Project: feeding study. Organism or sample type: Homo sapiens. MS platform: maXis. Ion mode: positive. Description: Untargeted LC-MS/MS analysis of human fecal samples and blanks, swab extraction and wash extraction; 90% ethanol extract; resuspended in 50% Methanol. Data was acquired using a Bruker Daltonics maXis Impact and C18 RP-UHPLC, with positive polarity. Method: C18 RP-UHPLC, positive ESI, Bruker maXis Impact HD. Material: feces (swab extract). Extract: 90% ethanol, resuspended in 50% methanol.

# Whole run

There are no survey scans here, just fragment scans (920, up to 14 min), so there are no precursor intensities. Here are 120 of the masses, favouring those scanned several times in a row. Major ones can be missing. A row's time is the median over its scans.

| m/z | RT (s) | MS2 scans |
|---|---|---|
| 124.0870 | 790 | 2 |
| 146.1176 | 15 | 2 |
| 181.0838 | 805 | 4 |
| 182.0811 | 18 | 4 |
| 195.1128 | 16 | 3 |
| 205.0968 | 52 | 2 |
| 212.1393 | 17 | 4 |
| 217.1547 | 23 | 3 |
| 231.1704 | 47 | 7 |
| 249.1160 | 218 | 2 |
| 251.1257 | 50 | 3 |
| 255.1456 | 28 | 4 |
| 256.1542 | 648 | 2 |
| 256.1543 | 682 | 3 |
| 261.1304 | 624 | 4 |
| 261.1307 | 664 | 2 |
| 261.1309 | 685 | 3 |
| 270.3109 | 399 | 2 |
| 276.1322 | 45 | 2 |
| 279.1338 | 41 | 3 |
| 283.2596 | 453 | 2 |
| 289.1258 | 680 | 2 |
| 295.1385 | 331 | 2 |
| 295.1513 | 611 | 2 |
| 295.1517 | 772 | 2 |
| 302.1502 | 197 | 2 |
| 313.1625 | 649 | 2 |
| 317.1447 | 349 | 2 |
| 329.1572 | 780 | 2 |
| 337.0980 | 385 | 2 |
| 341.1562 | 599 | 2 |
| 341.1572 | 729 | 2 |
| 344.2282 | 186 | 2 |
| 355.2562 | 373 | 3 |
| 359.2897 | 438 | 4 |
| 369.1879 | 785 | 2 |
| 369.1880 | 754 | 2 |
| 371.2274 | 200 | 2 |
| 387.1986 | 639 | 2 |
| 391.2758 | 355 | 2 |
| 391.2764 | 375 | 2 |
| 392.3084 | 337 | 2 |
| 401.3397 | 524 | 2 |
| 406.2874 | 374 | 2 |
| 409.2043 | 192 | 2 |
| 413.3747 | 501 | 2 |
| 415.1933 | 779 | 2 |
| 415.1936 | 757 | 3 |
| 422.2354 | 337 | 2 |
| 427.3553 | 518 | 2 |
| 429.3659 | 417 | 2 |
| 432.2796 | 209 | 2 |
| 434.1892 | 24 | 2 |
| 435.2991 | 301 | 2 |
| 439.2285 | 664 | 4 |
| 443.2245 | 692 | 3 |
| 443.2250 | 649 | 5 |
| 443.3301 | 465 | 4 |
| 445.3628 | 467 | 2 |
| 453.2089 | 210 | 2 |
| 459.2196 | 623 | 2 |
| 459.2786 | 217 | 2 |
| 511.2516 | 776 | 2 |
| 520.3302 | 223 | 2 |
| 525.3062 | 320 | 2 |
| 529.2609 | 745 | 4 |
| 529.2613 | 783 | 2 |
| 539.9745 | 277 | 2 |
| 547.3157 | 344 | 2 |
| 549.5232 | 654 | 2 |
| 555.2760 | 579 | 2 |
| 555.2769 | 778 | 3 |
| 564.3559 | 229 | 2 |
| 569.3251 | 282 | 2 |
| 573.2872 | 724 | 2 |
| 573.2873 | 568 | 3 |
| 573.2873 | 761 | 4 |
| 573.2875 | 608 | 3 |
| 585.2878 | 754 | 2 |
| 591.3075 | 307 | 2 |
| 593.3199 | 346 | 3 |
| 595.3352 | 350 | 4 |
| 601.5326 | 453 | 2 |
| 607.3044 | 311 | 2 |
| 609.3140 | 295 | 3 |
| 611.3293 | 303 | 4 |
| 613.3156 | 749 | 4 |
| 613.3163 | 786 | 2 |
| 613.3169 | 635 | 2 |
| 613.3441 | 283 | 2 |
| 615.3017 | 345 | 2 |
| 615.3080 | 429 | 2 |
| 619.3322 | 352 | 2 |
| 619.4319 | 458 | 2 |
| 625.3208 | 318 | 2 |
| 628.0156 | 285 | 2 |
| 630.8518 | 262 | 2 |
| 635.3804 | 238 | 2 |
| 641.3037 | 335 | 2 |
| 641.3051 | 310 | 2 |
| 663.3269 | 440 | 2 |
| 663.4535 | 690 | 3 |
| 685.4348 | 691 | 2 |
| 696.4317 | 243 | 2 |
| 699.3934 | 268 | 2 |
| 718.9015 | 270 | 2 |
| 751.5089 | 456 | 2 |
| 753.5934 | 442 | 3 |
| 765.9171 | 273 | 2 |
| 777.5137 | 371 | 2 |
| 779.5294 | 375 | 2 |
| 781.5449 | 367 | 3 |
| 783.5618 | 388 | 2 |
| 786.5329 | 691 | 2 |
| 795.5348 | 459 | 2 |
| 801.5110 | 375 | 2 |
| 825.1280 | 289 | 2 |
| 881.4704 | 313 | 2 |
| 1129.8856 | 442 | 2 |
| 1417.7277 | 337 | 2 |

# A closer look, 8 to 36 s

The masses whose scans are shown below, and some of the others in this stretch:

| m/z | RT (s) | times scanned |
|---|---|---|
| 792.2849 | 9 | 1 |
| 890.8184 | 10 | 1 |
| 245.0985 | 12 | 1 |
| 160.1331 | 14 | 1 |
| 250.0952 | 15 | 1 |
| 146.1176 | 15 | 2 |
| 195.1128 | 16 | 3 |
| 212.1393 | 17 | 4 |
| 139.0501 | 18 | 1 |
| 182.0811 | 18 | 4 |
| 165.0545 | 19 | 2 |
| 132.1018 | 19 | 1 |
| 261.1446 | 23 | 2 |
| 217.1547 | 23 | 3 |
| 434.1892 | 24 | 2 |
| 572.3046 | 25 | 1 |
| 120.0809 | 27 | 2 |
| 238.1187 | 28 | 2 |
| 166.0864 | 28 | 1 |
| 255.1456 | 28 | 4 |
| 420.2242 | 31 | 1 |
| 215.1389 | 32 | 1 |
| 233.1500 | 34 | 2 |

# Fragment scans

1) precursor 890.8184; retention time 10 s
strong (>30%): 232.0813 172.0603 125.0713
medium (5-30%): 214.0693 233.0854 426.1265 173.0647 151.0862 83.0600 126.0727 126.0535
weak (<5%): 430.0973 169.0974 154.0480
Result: By mass alone: 125.0713 C6H9N2O+, 83.0600 C4H7N2+.

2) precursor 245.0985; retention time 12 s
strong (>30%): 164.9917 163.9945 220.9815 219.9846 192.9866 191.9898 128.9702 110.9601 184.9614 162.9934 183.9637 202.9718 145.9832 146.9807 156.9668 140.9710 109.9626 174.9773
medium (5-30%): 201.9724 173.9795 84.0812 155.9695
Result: Unknown.

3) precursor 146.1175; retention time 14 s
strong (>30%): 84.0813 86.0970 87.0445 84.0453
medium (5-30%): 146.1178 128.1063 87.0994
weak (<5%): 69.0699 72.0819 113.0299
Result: Ion formula C7H16NO2+; adduct and structure open.
Fragment ions:
- 69.0699 = C5H9+ loss of C2H7NO2
- 84.0453 = C4H6NO+
- 84.0813 = C5H10N+ loss of C2H6O2
- 86.0970 = C5H12N+ loss of C2H4O2
- 87.0445 = C4H7O2+ loss of C3H9N
- 128.1063 = C7H14NO+ loss of H2O
- 146.1178 = precursor

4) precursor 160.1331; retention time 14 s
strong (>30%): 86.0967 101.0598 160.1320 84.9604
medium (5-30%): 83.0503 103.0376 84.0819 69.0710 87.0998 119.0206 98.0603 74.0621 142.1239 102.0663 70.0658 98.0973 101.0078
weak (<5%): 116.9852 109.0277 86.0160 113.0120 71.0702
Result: Ion formula C8H18NO2+; adduct and structure open. This scan alone may not settle the call.
Fragment ions:
- 69.0710 = C5H9+ loss of C3H9NO2
- 70.0658 = C4H8N+ loss of C4H10O2
- 86.0967 = C5H12N+ loss of C3H6O2
- 98.0603 = C5H8NO+
- 98.0973 = C6H12N+ loss of C2H6O2
- 101.0598 = C5H9O2+ loss of C3H9N
- 160.1320 = precursor

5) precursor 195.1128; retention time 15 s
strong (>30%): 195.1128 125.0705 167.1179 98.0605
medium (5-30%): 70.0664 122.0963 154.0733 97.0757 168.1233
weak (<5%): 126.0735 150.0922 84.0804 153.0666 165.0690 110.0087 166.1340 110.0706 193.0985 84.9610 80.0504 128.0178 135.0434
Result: Ion formula C10H15N2O2+; adduct and structure open. Class: Carboxylic acids and derivatives.
Fragment ions:
- 80.0504 = C5H6N+
- 84.0804 = C5H10N+
- 97.0757 = C5H9N2+ loss of C5H6O2
- 98.0605 = C5H8NO+ loss of C5H7NO
- 122.0963 = C8H12N+ loss of C2H3NO2
- 125.0705 = C6H9N2O+ loss of C4H6O
- 135.0434 = C8H7O2+ loss of C2H8N2
- 150.0922 = C9H12NO+ loss of CH3NO
- 153.0666 = C7H9N2O2+ loss of C3H6
- 167.1179 = C9H15N2O+ loss of CO
- 195.1128 = precursor

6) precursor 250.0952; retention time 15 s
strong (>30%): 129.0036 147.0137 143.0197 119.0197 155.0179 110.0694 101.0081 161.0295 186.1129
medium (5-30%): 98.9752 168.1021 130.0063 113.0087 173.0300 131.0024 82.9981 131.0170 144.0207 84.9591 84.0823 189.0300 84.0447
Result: Best ion formula, uncertain: C10H17KN3O2+. This ion alone may not settle the call. Some main peaks are unassigned, so the spectrum may be mixed.

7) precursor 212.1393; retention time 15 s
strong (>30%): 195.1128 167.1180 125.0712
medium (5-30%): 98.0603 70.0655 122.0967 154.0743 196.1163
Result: Ion formula C10H18N3O2+; adduct and structure open. Class: Carboxylic acids and derivatives.
Ranked candidates:
- 0.21 NCCCC1NC(=O)C2CCCN2C1=O as [M+H]+
- 0.06 3,6-bis(prop-2-enyl)piperazine-2,5-dione, C=CCC1NC(=O)C(CC=C)NC1=O as [M+NH4]+
- 0.05 C=CCC1NC(=O)C2CCCN2C1=O as [M+NH4]+
- 0.03 O=C1C2CCCN2C(=O)C2CCCN12 as [M+NH4]+
- 0.65 none of these
Fragment ions:
- 70.0655 = C4H8N+
- 98.0603 = C5H8NO+
- 122.0967 = C8H12N+ loss of C2H6N2O2
- 125.0712 = C6H9N2O+ loss of C4H9NO
- 167.1180 = C9H15N2O+ loss of CH3NO
- 195.1128 = C10H15N2O2+ loss of NH3

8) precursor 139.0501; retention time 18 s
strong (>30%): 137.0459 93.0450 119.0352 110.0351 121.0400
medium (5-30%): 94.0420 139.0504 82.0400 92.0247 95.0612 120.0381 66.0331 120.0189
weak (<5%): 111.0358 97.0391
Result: Likely Urocanic acid, O=C(O)C=Cc1cnc[nH]1 (C6H6N2O2, [M+H]+).

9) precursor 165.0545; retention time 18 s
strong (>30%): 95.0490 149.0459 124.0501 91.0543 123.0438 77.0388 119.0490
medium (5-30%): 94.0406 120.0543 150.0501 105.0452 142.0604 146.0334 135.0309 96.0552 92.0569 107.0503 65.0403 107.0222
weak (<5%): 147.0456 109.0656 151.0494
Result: Best ion formula, uncertain: C9H9O3+.
Fragment ions:
- 77.0388 = C6H5+ loss of C3H4O3
- 91.0543 = C7H7+ loss of C2H2O3
- 95.0490 = C6H7O+ loss of C3H2O2
- 109.0656 = C7H9O+ loss of C2O2
- 119.0490 = C8H7O+ loss of CH2O2
- 123.0438 = C7H7O2+ loss of C2H2O

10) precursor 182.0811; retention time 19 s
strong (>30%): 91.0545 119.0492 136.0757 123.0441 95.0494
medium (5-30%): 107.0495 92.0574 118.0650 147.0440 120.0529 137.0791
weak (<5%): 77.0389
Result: Putatively Tyrosine (C9H11NO3, [M+H]+): NC(Cc1ccc(O)cc1)C(=O)O. Class: Organic acids and derivatives / Carboxylic acids and derivatives.
Fragment ions:
- 77.0389 = C6H5+ phenyl
- 91.0545 = C7H7+ benzyl/tropylium
- 95.0494 = C6H7O+ (*c1ccc(O)cc1)
- 107.0495 = C7H7O+ hydroxybenzyl
- 118.0650 = C8H8N+ loss of CH2O2 + H2O
- 119.0492 = C8H7O+ loss of CH5NO2
- 123.0441 = C7H7O2+ loss of C2H5NO
- 136.0757 = C8H10NO+ tyrosine immonium
- 147.0440 = C9H7O2+ loss of H2O + NH3

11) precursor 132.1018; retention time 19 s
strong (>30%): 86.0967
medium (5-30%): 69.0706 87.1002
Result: Ion formula C6H14NO2+; adduct and structure open. Class: Carboxylic acids and derivatives. Possibly formed in the source.
Fragment ions:
- 69.0706 = C5H9+ loss of CH5NO2
- 86.0967 = C5H12N+ loss of CH2O2

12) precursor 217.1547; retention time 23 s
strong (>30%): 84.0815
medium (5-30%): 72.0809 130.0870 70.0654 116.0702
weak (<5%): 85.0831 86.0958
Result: C10H21N2O3+; most likely C10H20N2O3 as [M+H]+. No structure assigned. Class: Carboxylic acids and derivatives.
Ranked candidates for C10H20N2O3 [M+H]+:
- 0.16 2-amino-6-morpholin-4-ylhexanoic acid, NC(CCCCN1CCOCC1)C(=O)O
- 0.84 none of these
Fragment ions:
- 70.0654 = C4H8N+
- 72.0809 = C4H10N+
- 84.0815 = C5H10N+
- 86.0958 = C5H12N+
- 116.0702 = C5H10NO2+
- 130.0870 = C6H12NO2+ loss of C4H9NO

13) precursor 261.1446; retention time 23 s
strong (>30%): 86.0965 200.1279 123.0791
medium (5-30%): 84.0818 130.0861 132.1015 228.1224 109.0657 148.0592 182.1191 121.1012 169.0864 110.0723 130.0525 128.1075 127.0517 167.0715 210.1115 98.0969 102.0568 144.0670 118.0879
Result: Best ion formula, uncertain: C11H21N2O5+. Class: Carboxylic acids and derivatives.
Fragment ions:
- 84.0818 = C5H10N+
- 86.0965 = C5H12N+
- 98.0969 = C6H12N+
- 109.0657 = C7H9O+
- 121.1012 = C9H13+
- 128.1075 = C7H14NO+
- 130.0861 = C6H12NO2+
- 132.1015 = C6H14NO2+
- 148.0592 = C5H10NO4+
- 169.0864 = C9H13O3+ loss of C2H8N2O2
- 200.1279 = C10H18NO3+ loss of CH3NO2

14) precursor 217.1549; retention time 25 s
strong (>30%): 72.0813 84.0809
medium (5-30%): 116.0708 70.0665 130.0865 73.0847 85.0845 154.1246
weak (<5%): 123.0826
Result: C10H21N2O3+; most likely C10H20N2O3 as [M+H]+. No structure assigned. Class: Carboxylic acids and derivatives. This scan alone may not settle the call.
Fragment ions:
- 72.0813 = C4H10N+
- 84.0809 = C5H10N+
- 116.0708 = C5H10NO2+
- 130.0865 = C6H12NO2+ loss of C4H9NO

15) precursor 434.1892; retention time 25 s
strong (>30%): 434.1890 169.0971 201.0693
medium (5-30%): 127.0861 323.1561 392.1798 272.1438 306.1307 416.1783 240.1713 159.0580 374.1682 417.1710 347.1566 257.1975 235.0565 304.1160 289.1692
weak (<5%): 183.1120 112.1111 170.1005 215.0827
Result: C17H32N5O4S2+; most likely C17H31N5O4S2 as [M+H]+. No structure assigned. This scan alone may not settle the call.
Fragment ions:
- 112.1111 = C7H14N+
- 127.0861 = C6H11N2O+
- 159.0580 = C6H11N2OS+
- 169.0971 = C8H13N2O2+
- 183.1120 = C9H15N2O2+
- 240.1713 = C12H22N3O2+
- 257.1975 = C12H25N4O2+
- 289.1692 = C12H25N4O2S+
- 306.1307 = C12H24N3O2S2+
- 323.1561 = C12H27N4O2S2+
- 347.1566 = C14H27N4O2S2+ loss of C3H5NO2
- 374.1682 = C15H28N5O2S2+ loss of C2H4O2
- 392.1798 = C15H30N5O3S2+ loss of C2H2O
- 416.1783 = C17H30N5O3S2+ loss of H2O
- 434.1890 = precursor

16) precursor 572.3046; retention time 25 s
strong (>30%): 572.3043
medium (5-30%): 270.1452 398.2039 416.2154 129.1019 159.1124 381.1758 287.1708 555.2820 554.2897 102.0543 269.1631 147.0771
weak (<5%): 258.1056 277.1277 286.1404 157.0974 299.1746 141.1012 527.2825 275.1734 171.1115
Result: Mass differences fit CH3NO to 527.2825. By mass alone: 102.0543 C4H8NO2+.

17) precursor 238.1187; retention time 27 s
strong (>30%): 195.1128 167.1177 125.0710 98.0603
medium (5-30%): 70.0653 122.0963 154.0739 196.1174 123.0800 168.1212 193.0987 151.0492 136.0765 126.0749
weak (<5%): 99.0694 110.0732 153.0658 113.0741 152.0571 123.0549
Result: Best ion formula, uncertain: C11H16N3O3+.
Fragment ions:
- 70.0653 = C4H8N+
- 98.0603 = C5H8NO+
- 122.0963 = C8H12N+
- 123.0549 = C6H7N2O+
- 125.0710 = C6H9N2O+
- 136.0765 = C8H10NO+
- 151.0492 = C7H7N2O2+ loss of C4H9NO
- 153.0658 = C7H9N2O2+ loss of C4H7NO
- 167.1177 = C9H15N2O+ loss of C2HNO2
- 195.1128 = C10H15N2O2+ loss of HNCO

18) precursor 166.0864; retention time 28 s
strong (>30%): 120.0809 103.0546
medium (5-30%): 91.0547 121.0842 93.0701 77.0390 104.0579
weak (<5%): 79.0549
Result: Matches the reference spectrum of Phenylalanine. Formula C9H11NO2, ion [M+H]+, structure NC(Cc1ccccc1)C(=O)O. (Organic acids and derivatives > Carboxylic acids and derivatives).
Fragment ions:
- 79.0549 = C6H7+ (*c1ccccc1)
- 91.0547 = C7H7+ benzyl/tropylium
- 93.0701 = C7H9+ (*Cc1ccccc1)
- 103.0546 = C8H7+ loss of CH5NO2
- 120.0809 = C8H10N+ phenylalanine immonium

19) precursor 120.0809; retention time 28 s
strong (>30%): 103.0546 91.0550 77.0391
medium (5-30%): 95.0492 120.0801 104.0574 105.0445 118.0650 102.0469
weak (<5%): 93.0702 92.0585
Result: Ion formula C8H10N+; adduct and structure open.
Fragment ions:
- 77.0391 = C6H5+ loss of C2H5N
- 91.0550 = C7H7+ loss of CH3N
- 93.0702 = C7H9+ loss of HCN
- 103.0546 = C8H7+ loss of NH3
- 120.0801 = precursor

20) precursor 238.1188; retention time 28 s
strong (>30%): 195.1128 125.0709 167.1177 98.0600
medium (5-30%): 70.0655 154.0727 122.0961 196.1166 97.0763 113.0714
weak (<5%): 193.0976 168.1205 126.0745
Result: Best ion formula, uncertain: C11H16N3O3+.
Fragment ions:
- 70.0655 = C4H8N+
- 97.0763 = C5H9N2+
- 98.0600 = C5H8NO+
- 113.0714 = C5H9N2O+
- 122.0961 = C8H12N+
- 125.0709 = C6H9N2O+
- 167.1177 = C9H15N2O+ loss of C2HNO2
- 193.0976 = C10H13N2O2+ loss of CH3NO
- 195.1128 = C10H15N2O2+ loss of HNCO

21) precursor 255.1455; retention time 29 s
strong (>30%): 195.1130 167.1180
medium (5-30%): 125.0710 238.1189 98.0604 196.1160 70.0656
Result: Ion formula C11H19N4O3+; adduct and structure open.
Ranked candidates for C11H18N4O3 [M+H]+:
- 0.12 NC(O)=NCCCC1NC(=O)C2CCCN2C1=O (in silico)
- 0.88 none of these
Fragment ions:
- 70.0656 = C4H8N+
- 98.0604 = C5H8NO+
- 125.0710 = C6H9N2O+
- 167.1180 = C9H15N2O+ loss of C2H4N2O2
- 195.1130 = C10H15N2O2+ loss of CH4N2O
- 238.1189 = C11H16N3O3+ loss of NH3

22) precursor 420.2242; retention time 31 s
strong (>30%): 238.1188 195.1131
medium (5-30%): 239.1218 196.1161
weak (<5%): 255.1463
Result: C20H30N5O5+; most likely C20H29N5O5 as [M+H]+. No structure assigned. Class: Carboxylic acids and derivatives.
Ranked candidates for C20H29N5O5 [M+H]+:
- 0.12 NC(=O)NCCCC(NC(=O)C1CCCN1)C(=O)NC(Cc1ccccc1)C(=O)O (in silico)
- 0.88 none of these
Fragment ions:
- 195.1131 = C10H15N2O2+
- 238.1188 = C11H16N3O3+

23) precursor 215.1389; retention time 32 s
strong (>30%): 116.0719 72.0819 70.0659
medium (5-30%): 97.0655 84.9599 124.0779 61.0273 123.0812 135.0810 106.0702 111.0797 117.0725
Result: [M+H]+ of C10H18N2O3; probably Valylproline, CC(C)C(N)C(=O)N1CCCC1C(=O)O or a near isomer.

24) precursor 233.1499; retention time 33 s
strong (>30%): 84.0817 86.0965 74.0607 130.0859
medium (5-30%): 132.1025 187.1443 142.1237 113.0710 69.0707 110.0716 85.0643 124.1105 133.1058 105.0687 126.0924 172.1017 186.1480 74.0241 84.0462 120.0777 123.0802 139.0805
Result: C10H21N2O4+; most likely C10H20N2O4 as [M+H]+. No structure assigned. Class: Carboxylic acids and derivatives.
Ranked candidates for C10H20N2O4 [M+H]+:
- 0.18 Thr-Ile, CCC(C)C(NC(=O)C(N)C(C)O)C(=O)O
- 0.06 Threonylleucine, CC(C)CC(NC(=O)C(N)C(C)O)C(=O)O
- 0.76 none of these
Fragment ions:
- 69.0707 = C5H9+
- 74.0241 = C2H4NO2+
- 74.0607 = C3H8NO+
- 84.0817 = C5H10N+
- 85.0643 = C5H9O+
- 86.0965 = C5H12N+
- 105.0687 = C8H9+
- 113.0710 = C5H9N2O+
- 126.0924 = C7H12NO+
- 130.0859 = C6H12NO2+
- 132.1025 = C6H14NO2+
- 187.1443 = C9H19N2O2+ loss of CH2O2

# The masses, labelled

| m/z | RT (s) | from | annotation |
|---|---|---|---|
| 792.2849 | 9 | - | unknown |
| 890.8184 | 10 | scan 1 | unknown |
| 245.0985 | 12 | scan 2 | unknown |
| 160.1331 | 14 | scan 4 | probably C8H18NO2+ |
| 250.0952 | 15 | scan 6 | tentatively C10H17KN3O2+ (the spectrum may be mixed) |
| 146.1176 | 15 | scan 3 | C7H16NO2+ |
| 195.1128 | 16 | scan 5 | C10H15N2O2+ |
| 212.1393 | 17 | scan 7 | C10H18N3O2+ |
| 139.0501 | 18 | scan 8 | likely Urocanic acid, C6H6N2O2 [M+H]+ |
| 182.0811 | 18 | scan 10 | putatively Tyrosine, C9H11NO3 [M+H]+ |
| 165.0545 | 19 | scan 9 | tentatively C9H9O3+ |
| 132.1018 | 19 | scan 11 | C6H14NO2+ |
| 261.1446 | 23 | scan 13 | tentatively C11H21N2O5+ |
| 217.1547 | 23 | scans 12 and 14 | probably C10H20N2O3 [M+H]+ |
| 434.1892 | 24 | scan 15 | probably C17H31N5O4S2 [M+H]+ |
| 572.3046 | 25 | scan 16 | unknown |
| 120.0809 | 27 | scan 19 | C8H10N+ |
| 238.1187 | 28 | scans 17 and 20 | tentatively C11H16N3O3+ |
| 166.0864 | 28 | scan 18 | putatively Phenylalanine, C9H11NO2 [M+H]+ |
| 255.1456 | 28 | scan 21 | C11H19N4O3+ |
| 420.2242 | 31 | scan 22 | probably C20H29N5O5 [M+H]+ |
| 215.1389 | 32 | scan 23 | likely Valylproline or an isomer, C10H18N2O3 [M+H]+ |
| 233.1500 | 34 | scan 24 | probably C10H20N2O4 [M+H]+ |